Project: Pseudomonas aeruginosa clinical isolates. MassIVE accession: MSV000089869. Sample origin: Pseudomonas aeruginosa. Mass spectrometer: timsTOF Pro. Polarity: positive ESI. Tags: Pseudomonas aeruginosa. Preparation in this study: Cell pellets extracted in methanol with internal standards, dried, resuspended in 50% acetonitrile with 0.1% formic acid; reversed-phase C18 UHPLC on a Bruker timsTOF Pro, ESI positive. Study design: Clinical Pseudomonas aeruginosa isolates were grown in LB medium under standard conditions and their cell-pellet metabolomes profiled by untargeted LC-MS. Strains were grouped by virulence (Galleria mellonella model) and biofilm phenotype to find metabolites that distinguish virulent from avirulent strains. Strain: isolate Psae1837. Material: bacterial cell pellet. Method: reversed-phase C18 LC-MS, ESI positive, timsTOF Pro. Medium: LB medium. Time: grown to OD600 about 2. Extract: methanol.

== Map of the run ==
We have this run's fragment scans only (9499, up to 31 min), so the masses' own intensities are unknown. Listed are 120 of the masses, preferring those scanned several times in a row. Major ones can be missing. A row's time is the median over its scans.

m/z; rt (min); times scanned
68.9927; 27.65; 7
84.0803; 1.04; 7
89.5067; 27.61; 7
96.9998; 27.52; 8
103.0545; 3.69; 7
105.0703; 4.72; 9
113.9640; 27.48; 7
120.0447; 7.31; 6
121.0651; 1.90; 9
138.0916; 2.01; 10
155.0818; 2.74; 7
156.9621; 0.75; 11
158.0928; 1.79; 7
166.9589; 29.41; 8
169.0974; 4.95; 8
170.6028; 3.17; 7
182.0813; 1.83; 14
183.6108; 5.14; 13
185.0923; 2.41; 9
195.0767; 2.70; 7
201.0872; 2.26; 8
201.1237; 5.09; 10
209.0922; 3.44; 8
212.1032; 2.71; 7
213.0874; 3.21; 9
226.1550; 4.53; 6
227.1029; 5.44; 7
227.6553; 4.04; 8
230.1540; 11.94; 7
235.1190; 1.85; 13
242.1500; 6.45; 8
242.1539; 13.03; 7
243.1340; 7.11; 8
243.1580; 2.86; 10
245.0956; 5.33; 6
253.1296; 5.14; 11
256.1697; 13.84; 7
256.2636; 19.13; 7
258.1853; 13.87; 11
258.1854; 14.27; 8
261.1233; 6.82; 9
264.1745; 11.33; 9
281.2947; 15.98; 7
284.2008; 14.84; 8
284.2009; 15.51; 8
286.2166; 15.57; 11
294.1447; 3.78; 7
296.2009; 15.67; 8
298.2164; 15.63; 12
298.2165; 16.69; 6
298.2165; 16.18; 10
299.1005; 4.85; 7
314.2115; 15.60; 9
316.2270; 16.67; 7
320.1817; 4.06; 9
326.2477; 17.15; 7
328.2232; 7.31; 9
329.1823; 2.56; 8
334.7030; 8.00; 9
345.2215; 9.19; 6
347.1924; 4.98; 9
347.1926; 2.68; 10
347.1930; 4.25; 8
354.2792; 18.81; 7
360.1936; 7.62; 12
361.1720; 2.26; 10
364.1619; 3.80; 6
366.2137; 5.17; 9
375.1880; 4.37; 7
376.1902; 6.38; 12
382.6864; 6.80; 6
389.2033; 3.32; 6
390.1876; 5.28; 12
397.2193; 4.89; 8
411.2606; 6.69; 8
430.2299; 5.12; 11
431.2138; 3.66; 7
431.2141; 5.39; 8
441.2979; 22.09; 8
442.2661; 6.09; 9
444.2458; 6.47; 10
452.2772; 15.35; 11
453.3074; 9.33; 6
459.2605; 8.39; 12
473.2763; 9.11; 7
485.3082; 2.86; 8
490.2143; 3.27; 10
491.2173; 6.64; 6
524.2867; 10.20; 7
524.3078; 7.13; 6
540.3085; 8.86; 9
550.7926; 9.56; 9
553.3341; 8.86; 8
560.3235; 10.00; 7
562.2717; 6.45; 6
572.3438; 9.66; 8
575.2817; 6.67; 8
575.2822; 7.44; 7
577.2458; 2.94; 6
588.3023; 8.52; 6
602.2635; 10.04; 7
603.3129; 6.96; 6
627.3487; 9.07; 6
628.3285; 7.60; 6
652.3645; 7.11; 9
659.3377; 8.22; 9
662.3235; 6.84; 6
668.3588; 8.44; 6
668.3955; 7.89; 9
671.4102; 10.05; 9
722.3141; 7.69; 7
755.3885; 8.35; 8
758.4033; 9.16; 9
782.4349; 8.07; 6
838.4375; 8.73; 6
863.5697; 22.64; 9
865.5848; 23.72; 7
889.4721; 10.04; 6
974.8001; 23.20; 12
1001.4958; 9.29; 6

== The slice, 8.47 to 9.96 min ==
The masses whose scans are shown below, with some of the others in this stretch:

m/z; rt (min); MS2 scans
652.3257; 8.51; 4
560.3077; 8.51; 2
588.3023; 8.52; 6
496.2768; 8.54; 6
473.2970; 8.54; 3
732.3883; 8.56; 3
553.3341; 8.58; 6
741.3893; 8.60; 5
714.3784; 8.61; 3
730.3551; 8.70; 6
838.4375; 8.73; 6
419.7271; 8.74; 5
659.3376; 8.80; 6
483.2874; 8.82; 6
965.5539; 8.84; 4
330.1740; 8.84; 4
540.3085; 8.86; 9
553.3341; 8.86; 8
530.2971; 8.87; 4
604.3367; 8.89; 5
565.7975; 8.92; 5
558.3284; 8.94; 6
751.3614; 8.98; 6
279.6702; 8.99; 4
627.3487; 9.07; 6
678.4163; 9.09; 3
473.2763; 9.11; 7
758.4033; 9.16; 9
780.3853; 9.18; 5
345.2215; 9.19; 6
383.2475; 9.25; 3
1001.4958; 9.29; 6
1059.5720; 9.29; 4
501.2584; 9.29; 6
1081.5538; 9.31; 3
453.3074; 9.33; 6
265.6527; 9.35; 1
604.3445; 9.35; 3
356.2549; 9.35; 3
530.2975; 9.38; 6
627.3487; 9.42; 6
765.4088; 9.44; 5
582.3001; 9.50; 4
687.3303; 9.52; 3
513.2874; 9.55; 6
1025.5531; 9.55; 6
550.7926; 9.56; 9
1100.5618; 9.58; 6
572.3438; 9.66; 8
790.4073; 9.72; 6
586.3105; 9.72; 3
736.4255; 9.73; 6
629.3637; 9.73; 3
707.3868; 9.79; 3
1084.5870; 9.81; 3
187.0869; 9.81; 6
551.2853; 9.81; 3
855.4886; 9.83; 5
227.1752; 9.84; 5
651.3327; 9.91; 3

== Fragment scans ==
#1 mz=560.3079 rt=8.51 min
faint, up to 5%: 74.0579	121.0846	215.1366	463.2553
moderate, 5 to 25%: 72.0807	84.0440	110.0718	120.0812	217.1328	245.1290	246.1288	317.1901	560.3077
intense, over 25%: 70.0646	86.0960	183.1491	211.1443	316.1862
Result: Likely formula C28H41N5O7 ([M+H]+, ion C28H42N5O7+).
Assigned peaks: 560.3077: C28H42N5O7+ precursor; 463.2553: C23H35N4O6+ (loss of C5H7NO); 316.1862: C14H26N3O5+; 246.1288: C18H16N+; 245.1290: C14H17N2O2+; 217.1328: C11H15N5+•; 211.1443: C11H19N2O2+; 183.1491: C10H19N2O+; 120.0812: C8H10N+; 110.0718: C5H8N3+; 86.0960: C5H12N+; 84.0440: C4H6NO+; 72.0807: C4H10N+; 70.0646: C4H8N+
Chance of each structure for C28H41N5O7 [M+H]+: 19% CCC(C)C(NC(=O)C1CCCN1C(=O)C(Cc1ccccc1)NC(=O)C1CCCN1)C(=O)NC(CO)C(=O)O (in silico); 81% other

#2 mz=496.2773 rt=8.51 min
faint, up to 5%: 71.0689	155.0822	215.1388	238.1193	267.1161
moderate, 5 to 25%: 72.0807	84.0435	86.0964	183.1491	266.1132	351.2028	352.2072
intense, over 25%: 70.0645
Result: Likely formula C23H37N5O7 ([M+H]+, ion C23H38N5O7+). Likely class: Polypeptides.
Assigned peaks: 351.2028: C17H27N4O4+; 266.1132: C12H16N3O4+; 183.1491: C10H19N2O+; 155.0822: C7H11N2O2+; 86.0964: C5H12N+; 72.0807: C4H10N+; 70.0645: C4H8N+
Chance of each structure for C23H37N5O7 [M+H]+: 8% CCC(C)C(NC(=O)C1CCCN1C(=O)CNC(=O)C1CCC(=O)N1)C(=O)NC(C(=O)O)C(C)C (in silico); 6% CC(C)CC(NC(=O)C1CCCN1C(=O)CNC(=O)C1CCC(=O)N1)C(=O)NC(C(=O)O)C(C)C (in silico); 86% other

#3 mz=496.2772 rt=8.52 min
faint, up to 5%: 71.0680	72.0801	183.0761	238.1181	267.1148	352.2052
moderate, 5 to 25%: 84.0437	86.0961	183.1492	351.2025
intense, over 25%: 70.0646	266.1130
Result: Likely formula C23H37N5O7 ([M+H]+, ion C23H38N5O7+).
Assigned peaks: 351.2025: C17H27N4O4+; 266.1130: C12H16N3O4+; 183.1492: C10H19N2O+; 86.0961: C5H12N+; 84.0437: C4H6NO+; 70.0646: C4H8N+
Chance of each structure for C23H37N5O7 [M+H]+: 8% CCC(C)C(NC(=O)C1CCCN1C(=O)CNC(=O)C1CCC(=O)N1)C(=O)NC(C(=O)O)C(C)C (in silico); 6% CC(C)CC(NC(=O)C1CCCN1C(=O)CNC(=O)C1CCC(=O)N1)C(=O)NC(C(=O)O)C(C)C (in silico); 86% other

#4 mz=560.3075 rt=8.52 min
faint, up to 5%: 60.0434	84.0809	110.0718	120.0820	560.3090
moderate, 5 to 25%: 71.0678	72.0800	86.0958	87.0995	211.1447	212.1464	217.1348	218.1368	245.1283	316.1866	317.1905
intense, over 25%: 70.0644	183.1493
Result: Likely formula C28H41N5O7 ([M+H]+, ion C28H42N5O7+).
Assigned peaks: 560.3090: C28H42N5O7+ precursor; 316.1866: C14H26N3O5+; 245.1283: C14H17N2O2+; 217.1348: C13H17N2O+; 211.1447: C11H19N2O2+; 183.1493: C10H19N2O+; 86.0958: C5H12N+; 84.0809: C5H10N+; 72.0800: C4H10N+; 70.0644: C4H8N+
Chance of each structure for C28H41N5O7 [M+H]+: 19% CCC(C)C(NC(=O)C1CCCN1C(=O)C(Cc1ccccc1)NC(=O)C1CCCN1)C(=O)NC(CO)C(=O)O (in silico); 81% other

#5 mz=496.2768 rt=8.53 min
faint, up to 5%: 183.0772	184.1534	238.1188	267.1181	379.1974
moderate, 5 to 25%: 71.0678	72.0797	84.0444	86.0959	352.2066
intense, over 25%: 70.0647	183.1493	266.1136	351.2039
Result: Likely formula C23H37N5O7 ([M+H]+, ion C23H38N5O7+).
Assigned peaks: 351.2039: C17H27N4O4+; 266.1136: C12H16N3O4+; 238.1188: C11H16N3O3+; 183.1493: C10H19N2O+; 86.0959: C5H12N+; 84.0444: C4H6NO+; 70.0647: C4H8N+
Chance of each structure for C23H37N5O7 [M+H]+: 8% CCC(C)C(NC(=O)C1CCCN1C(=O)CNC(=O)C1CCC(=O)N1)C(=O)NC(C(=O)O)C(C)C (in silico); 6% CC(C)CC(NC(=O)C1CCCN1C(=O)CNC(=O)C1CCC(=O)N1)C(=O)NC(C(=O)O)C(C)C (in silico); 86% other

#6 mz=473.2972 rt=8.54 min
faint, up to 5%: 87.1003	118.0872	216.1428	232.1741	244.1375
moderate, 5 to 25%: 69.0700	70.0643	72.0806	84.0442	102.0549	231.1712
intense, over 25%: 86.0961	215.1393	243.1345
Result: Ion formula C22H41N4O7+; adduct and structure open.
Assigned peaks: 243.1345: C11H19N2O4+; 231.1712: C11H23N2O3+; 215.1393: C10H19N2O3+; 118.0872: C5H12NO2+; 102.0549: C4H8NO2+; 86.0961: C5H12N+; 84.0442: C4H6NO+; 72.0806: C4H10N+; 70.0643: C4H8N+; 69.0700: C5H9+

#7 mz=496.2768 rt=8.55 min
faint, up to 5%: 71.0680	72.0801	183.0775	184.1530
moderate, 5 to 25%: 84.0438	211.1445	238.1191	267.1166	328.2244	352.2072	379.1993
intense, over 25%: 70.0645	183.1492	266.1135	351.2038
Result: Likely formula C23H37N5O7 ([M+H]+, ion C23H38N5O7+).
Assigned peaks: 379.1993: C18H27N4O5+; 351.2038: C17H27N4O4+; 328.2244: C16H30N3O4+; 266.1135: C12H16N3O4+; 238.1191: C11H16N3O3+; 211.1445: C11H19N2O2+; 183.1492: C10H19N2O+; 84.0438: C4H6NO+; 70.0645: C4H8N+
Chance of each structure for C23H37N5O7 [M+H]+: 8% CCC(C)C(NC(=O)C1CCCN1C(=O)CNC(=O)C1CCC(=O)N1)C(=O)NC(C(=O)O)C(C)C (in silico); 6% CC(C)CC(NC(=O)C1CCCN1C(=O)CNC(=O)C1CCC(=O)N1)C(=O)NC(C(=O)O)C(C)C (in silico); 86% other

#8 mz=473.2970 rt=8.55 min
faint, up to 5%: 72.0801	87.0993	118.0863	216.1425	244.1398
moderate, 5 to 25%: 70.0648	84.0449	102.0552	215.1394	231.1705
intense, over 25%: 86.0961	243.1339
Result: Ion formula C22H41N4O7+; adduct and structure open.
Assigned peaks: 243.1339: C11H19N2O4+; 231.1705: C11H23N2O3+; 215.1394: C10H19N2O3+; 118.0863: C5H12NO2+; 102.0552: C4H8NO2+; 86.0961: C5H12N+; 84.0449: C4H6NO+; 72.0801: C4H10N+; 70.0648: C4H8N+

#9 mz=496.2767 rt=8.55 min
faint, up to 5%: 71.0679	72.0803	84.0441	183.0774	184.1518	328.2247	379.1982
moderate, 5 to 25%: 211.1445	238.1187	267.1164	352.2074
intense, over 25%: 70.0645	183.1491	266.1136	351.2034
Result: Likely formula C23H37N5O7 ([M+H]+, ion C23H38N5O7+). Likely class: Polypeptides.
Assigned peaks: 379.1982: C18H27N4O5+; 351.2034: C17H27N4O4+; 266.1136: C12H16N3O4+; 238.1187: C11H16N3O3+; 211.1445: C11H19N2O2+; 183.1491: C10H19N2O+; 183.0774: C8H11N2O3+; 84.0441: C4H6NO+; 72.0803: C4H10N+; 70.0645: C4H8N+
Chance of each structure for C23H37N5O7 [M+H]+: 8% CCC(C)C(NC(=O)C1CCCN1C(=O)CNC(=O)C1CCC(=O)N1)C(=O)NC(C(=O)O)C(C)C (in silico); 6% CC(C)CC(NC(=O)C1CCCN1C(=O)CNC(=O)C1CCC(=O)N1)C(=O)NC(C(=O)O)C(C)C (in silico); 86% other

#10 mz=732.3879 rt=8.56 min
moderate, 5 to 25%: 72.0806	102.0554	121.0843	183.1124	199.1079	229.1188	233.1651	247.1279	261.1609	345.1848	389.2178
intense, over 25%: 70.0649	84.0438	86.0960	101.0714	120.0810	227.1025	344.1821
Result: Likely formula C35H53N7O10 ([M+H]+, ion C35H54N7O10+).
Assigned peaks: 261.1609: C15H21N2O2+; 233.1651: C14H21N2O+; 229.1188: C10H17N2O4+; 227.1025: C10H15N2O4+; 199.1079: C9H15N2O3+; 183.1124: C9H15N2O2+; 120.0810: C8H10N+; 102.0554: C4H8NO2+; 101.0714: C4H9N2O+; 86.0960: C5H12N+; 84.0438: C4H6NO+; 72.0806: C4H10N+; 70.0649: C4H8N+
Chance of each structure for C35H53N7O10 [M+H]+: 19% CC(C)CC(NC(=O)C(N)Cc1ccccc1)C(=O)NC(CCC(N)=O)C(=O)N1CCCC1C(=O)NC(CCC(=O)O)C(=O)NC(C(=O)O)C(C)C (in silico); 81% other

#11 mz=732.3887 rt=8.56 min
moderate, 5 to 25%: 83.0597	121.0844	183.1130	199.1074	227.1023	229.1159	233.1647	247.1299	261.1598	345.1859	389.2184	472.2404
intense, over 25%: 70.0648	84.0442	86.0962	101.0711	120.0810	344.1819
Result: Likely formula C35H53N7O10 ([M+H]+, ion C35H54N7O10+).
Assigned peaks: 472.2404: C20H34N5O8+; 261.1598: C15H21N2O2+; 233.1647: C14H21N2O+; 227.1023: C10H15N2O4+; 199.1074: C9H15N2O3+; 183.1130: C9H15N2O2+; 120.0810: C8H10N+; 101.0711: C4H9N2O+; 86.0962: C5H12N+; 84.0442: C4H6NO+; 83.0597: C4H7N2+; 70.0648: C4H8N+
Chance of each structure for C35H53N7O10 [M+H]+: 19% CC(C)CC(NC(=O)C(N)Cc1ccccc1)C(=O)NC(CCC(N)=O)C(=O)N1CCCC1C(=O)NC(CCC(=O)O)C(=O)NC(C(=O)O)C(C)C (in silico); 81% other

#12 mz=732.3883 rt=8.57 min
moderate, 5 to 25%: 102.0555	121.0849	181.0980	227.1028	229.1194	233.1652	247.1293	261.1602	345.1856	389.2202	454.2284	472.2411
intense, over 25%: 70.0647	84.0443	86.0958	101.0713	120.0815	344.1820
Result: Likely formula C35H53N7O10 ([M+H]+, ion C35H54N7O10+).
Assigned peaks: 472.2411: C20H34N5O8+; 261.1602: C15H21N2O2+; 247.1293: C10H19N2O5+; 233.1652: C14H21N2O+; 227.1028: C10H15N2O4+; 181.0980: C9H13N2O2+; 120.0815: C8H10N+; 102.0555: C4H8NO2+; 101.0713: C4H9N2O+; 86.0958: C5H12N+; 84.0443: C4H6NO+; 70.0647: C4H8N+
Chance of each structure for C35H53N7O10 [M+H]+: 19% CC(C)CC(NC(=O)C(N)Cc1ccccc1)C(=O)NC(CCC(N)=O)C(=O)N1CCCC1C(=O)NC(CCC(=O)O)C(=O)NC(C(=O)O)C(C)C (in silico); 81% other

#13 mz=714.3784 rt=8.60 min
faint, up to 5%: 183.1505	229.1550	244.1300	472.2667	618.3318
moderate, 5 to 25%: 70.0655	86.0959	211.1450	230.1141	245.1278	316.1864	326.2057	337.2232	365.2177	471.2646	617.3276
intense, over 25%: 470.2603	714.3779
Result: Likely formula C35H51N7O9 ([M+H]+, ion C35H52N7O9+).
Assigned peaks: 714.3779: C35H52N7O9+ precursor; 618.3318: C34H44N5O6+; 617.3276: C30H45N6O8+ (loss of C5H7NO); 470.2603: C21H36N5O7+; 316.1864: C14H26N3O5+; 230.1141: C9H16N3O4+; 229.1550: C11H21N2O3+; 211.1450: C11H19N2O2+; 86.0959: C5H12N+; 70.0655: C4H8N+
Chance of each structure for C35H51N7O9 [M+H]+: 13% CCC(C)C(NC(=O)C1CCCN1C(=O)CNC(=O)C1CCCN1C(=O)C(Cc1ccccc1)NC(=O)C1CCCN1)C(=O)NC(CO)C(=O)O (in silico); 87% other

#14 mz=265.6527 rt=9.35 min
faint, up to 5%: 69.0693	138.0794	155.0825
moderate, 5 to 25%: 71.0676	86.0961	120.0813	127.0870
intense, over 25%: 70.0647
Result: No formula scored well. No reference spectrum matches.

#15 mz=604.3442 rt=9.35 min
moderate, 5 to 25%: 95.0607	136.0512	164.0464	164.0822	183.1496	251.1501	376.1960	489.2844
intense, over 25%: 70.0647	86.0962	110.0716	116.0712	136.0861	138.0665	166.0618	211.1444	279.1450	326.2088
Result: Likely formula C29H45N7O7 ([M+H]+, ion C29H46N7O7+).
Assigned peaks: 211.1444: C11H19N2O2+; 183.1496: C10H19N2O+; 166.0618: C7H8N3O2+; 164.0822: C8H10N3O+; 164.0464: C7H6N3O2+; 138.0665: C6H8N3O+; 136.0512: C6H6N3O+; 116.0712: C5H10NO2+; 110.0716: C5H8N3+; 95.0607: C5H7N2+; 86.0962: C5H12N+; 70.0647: C4H8N+

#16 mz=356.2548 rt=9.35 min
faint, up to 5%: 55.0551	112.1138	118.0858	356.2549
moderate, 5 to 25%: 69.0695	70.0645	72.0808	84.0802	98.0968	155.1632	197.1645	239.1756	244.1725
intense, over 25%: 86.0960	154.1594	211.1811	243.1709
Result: Likely formula C18H33N3O4 ([M+H]+, ion C18H34N3O4+).
Assigned peaks: 356.2549: C18H34N3O4+ precursor; 243.1709: C12H23N2O3+; 239.1756: C13H23N2O2+; 211.1811: C12H23N2O+; 197.1645: C11H21N2O+; 154.1594: C10H20N+; 98.0968: C6H12N+; 86.0960: C5H12N+; 84.0802: C5H10N+; 72.0808: C4H10N+; 70.0645: C4H8N+; 69.0695: C5H9+

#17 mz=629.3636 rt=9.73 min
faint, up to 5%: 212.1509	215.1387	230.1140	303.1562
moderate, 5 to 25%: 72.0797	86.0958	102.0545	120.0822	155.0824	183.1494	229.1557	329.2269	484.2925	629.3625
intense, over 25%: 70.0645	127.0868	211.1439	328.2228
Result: [M+H]+ of C32H48N6O7; a weak lead is CCC(C)C(NC(=O)C1CCCN1C(=O)C(Cc1ccccc1)NC(=O)C1CCCN1C(=O)CN)C(=O)NC(C(=O)O)C(C)C or something close to it.
Assigned peaks: 629.3625: C32H49N6O7+ precursor; 484.2925: C26H38N5O4+; 328.2228: C16H30N3O4+; 230.1140: C9H16N3O4+; 229.1557: C11H21N2O3+; 215.1387: C10H19N2O3+; 212.1509: C9H18N5O+; 211.1439: C11H19N2O2+; 183.1494: C10H19N2O+; 155.0824: C7H11N2O2+; 127.0868: C6H11N2O+; 102.0545: C4H8NO2+; 86.0958: C5H12N+; 70.0645: C4H8N+
Chance of each structure for C32H48N6O7 [M+H]+: 44% CCC(C)C(NC(=O)C1CCCN1C(=O)C(Cc1ccccc1)NC(=O)C1CCCN1C(=O)CN)C(=O)NC(C(=O)O)C(C)C; 7% CC(C)CC(NC(=O)C1CCCN1C(=O)C(Cc1ccccc1)NC(=O)C1CCCN1C(=O)CN)C(=O)NC(C(=O)O)C(C)C (in silico); 49% other

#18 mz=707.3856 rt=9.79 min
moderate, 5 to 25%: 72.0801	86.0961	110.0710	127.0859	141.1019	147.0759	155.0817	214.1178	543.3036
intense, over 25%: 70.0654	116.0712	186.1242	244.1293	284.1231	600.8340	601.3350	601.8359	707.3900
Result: Small ions: 155.0817 C7H11N2O2+, 147.0759 C5H11N2O3+, 116.0712 C5H10NO2+, 110.0710 C5H8N3+, 86.0961 C5H12N+, 70.0654 C4H8N+. Often a marker: 110.0710 (histidine immonium), 86.0961 (leucine or isoleucine immonium), 70.0654 (proline immonium); isomers are possible. No formula scored well. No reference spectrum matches.

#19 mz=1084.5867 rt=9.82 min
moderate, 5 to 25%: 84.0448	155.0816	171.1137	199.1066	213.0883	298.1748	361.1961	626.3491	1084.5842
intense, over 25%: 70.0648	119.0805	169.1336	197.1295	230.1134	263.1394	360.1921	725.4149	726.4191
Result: Small ions: 155.0816 C7H11N2O2+, 84.0448 C4H6NO+, 70.0648 C4H8N+. Often a marker: 70.0648 (proline immonium); isomers are possible. No formula scored well. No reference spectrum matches.

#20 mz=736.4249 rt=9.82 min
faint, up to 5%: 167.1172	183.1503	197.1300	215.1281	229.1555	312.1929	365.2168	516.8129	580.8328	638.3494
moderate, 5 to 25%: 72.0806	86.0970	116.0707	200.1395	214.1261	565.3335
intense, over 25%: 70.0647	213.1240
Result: Small ions: 116.0707 C5H10NO2+, 86.0970 C5H12N+, 72.0806 C4H10N+, 70.0647 C4H8N+. Often a marker: 70.0647 (proline immonium); isomers are possible. No formula scored well. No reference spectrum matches.

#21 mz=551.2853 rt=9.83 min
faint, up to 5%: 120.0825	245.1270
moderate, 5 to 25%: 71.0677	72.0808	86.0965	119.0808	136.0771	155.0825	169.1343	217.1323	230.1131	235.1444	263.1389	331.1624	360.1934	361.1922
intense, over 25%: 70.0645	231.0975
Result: Ion formula probably C25H39N6O8+. This spectrum alone may not be enough to confirm it.
Assigned peaks: 361.1922: C23H25N2O2+; 360.1934: C19H26N3O4+; 331.1624: C13H23N4O6+; 263.1389: C14H19N2O3+; 235.1444: C13H19N2O2+; 231.0975: C9H15N2O5+; 230.1131: C9H16N3O4+; 169.1343: C9H17N2O+; 155.0825: C7H11N2O2+; 119.0808: C4H11N2O2+; 86.0965: C5H12N+; 72.0808: C4H10N+; 70.0645: C4H8N+

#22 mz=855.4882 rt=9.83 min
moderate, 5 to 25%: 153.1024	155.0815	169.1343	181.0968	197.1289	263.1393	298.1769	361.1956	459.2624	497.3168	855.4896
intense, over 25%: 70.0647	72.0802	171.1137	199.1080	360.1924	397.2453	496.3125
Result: Small ions: 169.1343 C9H17N2O+, 153.1024 C8H13N2O+, 72.0802 C4H10N+, 70.0647 C4H8N+. Often a marker: 70.0647 (proline immonium); isomers are possible. No formula scored well. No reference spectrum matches.

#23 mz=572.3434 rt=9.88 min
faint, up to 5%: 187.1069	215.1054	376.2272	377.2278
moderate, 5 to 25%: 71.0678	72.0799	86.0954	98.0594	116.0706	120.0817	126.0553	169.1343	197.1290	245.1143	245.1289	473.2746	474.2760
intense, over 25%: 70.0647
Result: [M+H]+ of C30H45N5O6; a weak lead is CC(C)CC(NC(=O)C(Cc1ccccc1)NC(=O)C1CCCN1C(=O)C1CCCN1C(=O)C(N)C(C)C)C(=O)O or something close to it. Likely class: Polypeptides.
Assigned peaks: 474.2760: C29H36N3O3+; 473.2746: C25H37N4O5+ (loss of C5H9NO); 245.1289: C14H17N2O2+; 245.1143: C10H17N2O5+; 197.1290: C10H17N2O2+; 169.1343: C9H17N2O+; 126.0553: C6H8NO2+; 120.0817: C8H10N+; 116.0706: C5H10NO2+; 98.0594: C5H8NO+; 70.0647: C4H8N+
Chance of each structure for C30H45N5O6 [M+H]+: 23% CC(C)CC(NC(=O)C(Cc1ccccc1)NC(=O)C1CCCN1C(=O)C1CCCN1C(=O)C(N)C(C)C)C(=O)O; 6% CCC(C)C(NC(=O)C(Cc1ccccc1)NC(=O)C1CCCN1C(=O)C1CCCN1C(=O)C(N)C(C)C)C(=O)O (in silico); 71% other

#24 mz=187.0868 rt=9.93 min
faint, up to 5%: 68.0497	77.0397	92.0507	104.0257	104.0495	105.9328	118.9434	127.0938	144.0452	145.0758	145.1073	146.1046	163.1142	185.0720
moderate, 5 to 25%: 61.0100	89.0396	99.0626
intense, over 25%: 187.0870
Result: Ion formula probably C11H11N2O+. A better scan would help confirm this.

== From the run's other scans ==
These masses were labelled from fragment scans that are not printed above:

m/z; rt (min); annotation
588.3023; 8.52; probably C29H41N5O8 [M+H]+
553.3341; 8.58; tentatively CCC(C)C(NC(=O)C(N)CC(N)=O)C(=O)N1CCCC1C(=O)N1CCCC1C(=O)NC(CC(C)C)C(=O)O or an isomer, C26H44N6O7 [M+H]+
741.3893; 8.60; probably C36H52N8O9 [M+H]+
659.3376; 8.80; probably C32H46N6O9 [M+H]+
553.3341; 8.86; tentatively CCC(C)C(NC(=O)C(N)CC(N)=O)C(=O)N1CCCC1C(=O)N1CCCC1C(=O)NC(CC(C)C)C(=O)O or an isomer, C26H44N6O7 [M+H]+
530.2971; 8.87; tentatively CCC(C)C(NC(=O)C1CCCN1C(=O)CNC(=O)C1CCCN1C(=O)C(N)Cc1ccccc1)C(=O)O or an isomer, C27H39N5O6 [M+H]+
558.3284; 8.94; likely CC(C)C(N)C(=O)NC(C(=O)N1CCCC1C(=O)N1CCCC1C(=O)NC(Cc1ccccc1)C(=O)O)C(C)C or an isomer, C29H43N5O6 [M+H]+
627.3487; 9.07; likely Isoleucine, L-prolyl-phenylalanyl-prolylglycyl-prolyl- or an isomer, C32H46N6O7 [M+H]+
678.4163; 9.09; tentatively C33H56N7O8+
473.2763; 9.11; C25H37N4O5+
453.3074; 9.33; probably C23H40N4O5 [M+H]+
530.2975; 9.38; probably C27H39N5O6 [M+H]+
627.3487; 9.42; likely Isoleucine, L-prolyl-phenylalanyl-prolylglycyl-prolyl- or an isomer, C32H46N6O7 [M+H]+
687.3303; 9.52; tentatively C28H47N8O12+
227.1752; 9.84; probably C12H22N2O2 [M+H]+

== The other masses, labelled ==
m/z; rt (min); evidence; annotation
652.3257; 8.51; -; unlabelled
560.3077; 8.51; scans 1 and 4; probably C28H41N5O7 [M+H]+
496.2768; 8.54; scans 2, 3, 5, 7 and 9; probably C23H37N5O7 [M+H]+
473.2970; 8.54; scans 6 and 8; C22H41N4O7+
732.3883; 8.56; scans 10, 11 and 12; probably C35H53N7O10 [M+H]+
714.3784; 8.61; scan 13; probably C35H51N7O9 [M+H]+
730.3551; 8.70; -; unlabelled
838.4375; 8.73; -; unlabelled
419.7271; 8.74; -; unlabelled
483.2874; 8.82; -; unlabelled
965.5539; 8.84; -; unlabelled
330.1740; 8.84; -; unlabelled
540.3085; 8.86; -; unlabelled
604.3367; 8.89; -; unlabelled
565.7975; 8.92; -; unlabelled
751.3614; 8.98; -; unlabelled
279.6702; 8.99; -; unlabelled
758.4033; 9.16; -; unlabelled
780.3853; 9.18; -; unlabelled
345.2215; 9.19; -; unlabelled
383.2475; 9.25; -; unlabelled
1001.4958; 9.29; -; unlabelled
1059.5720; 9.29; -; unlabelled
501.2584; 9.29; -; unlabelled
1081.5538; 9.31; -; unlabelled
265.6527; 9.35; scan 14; unlabelled
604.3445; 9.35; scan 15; probably C29H45N7O7 [M+H]+
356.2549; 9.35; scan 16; probably C18H33N3O4 [M+H]+
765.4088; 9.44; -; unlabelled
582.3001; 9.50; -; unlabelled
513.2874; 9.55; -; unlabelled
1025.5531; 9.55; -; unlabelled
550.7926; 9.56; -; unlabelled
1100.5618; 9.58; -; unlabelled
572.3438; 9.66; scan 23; tentatively CC(C)CC(NC(=O)C(Cc1ccccc1)NC(=O)C1CCCN1C(=O)C1CCCN1C(=O)C(N)C(C)C)C(=O)O or an isomer, C30H45N5O6 [M+H]+
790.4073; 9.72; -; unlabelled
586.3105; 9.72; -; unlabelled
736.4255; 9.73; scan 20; unlabelled
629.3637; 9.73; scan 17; tentatively CCC(C)C(NC(=O)C1CCCN1C(=O)C(Cc1ccccc1)NC(=O)C1CCCN1C(=O)CN)C(=O)NC(C(=O)O)C(C)C or an isomer, C32H48N6O7 [M+H]+
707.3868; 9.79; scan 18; unlabelled
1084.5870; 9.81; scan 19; unlabelled
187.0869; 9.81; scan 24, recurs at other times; tentatively C11H11N2O+ (perhaps background, or a peak's tail)
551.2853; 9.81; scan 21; tentatively C25H39N6O8+
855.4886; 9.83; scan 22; unlabelled
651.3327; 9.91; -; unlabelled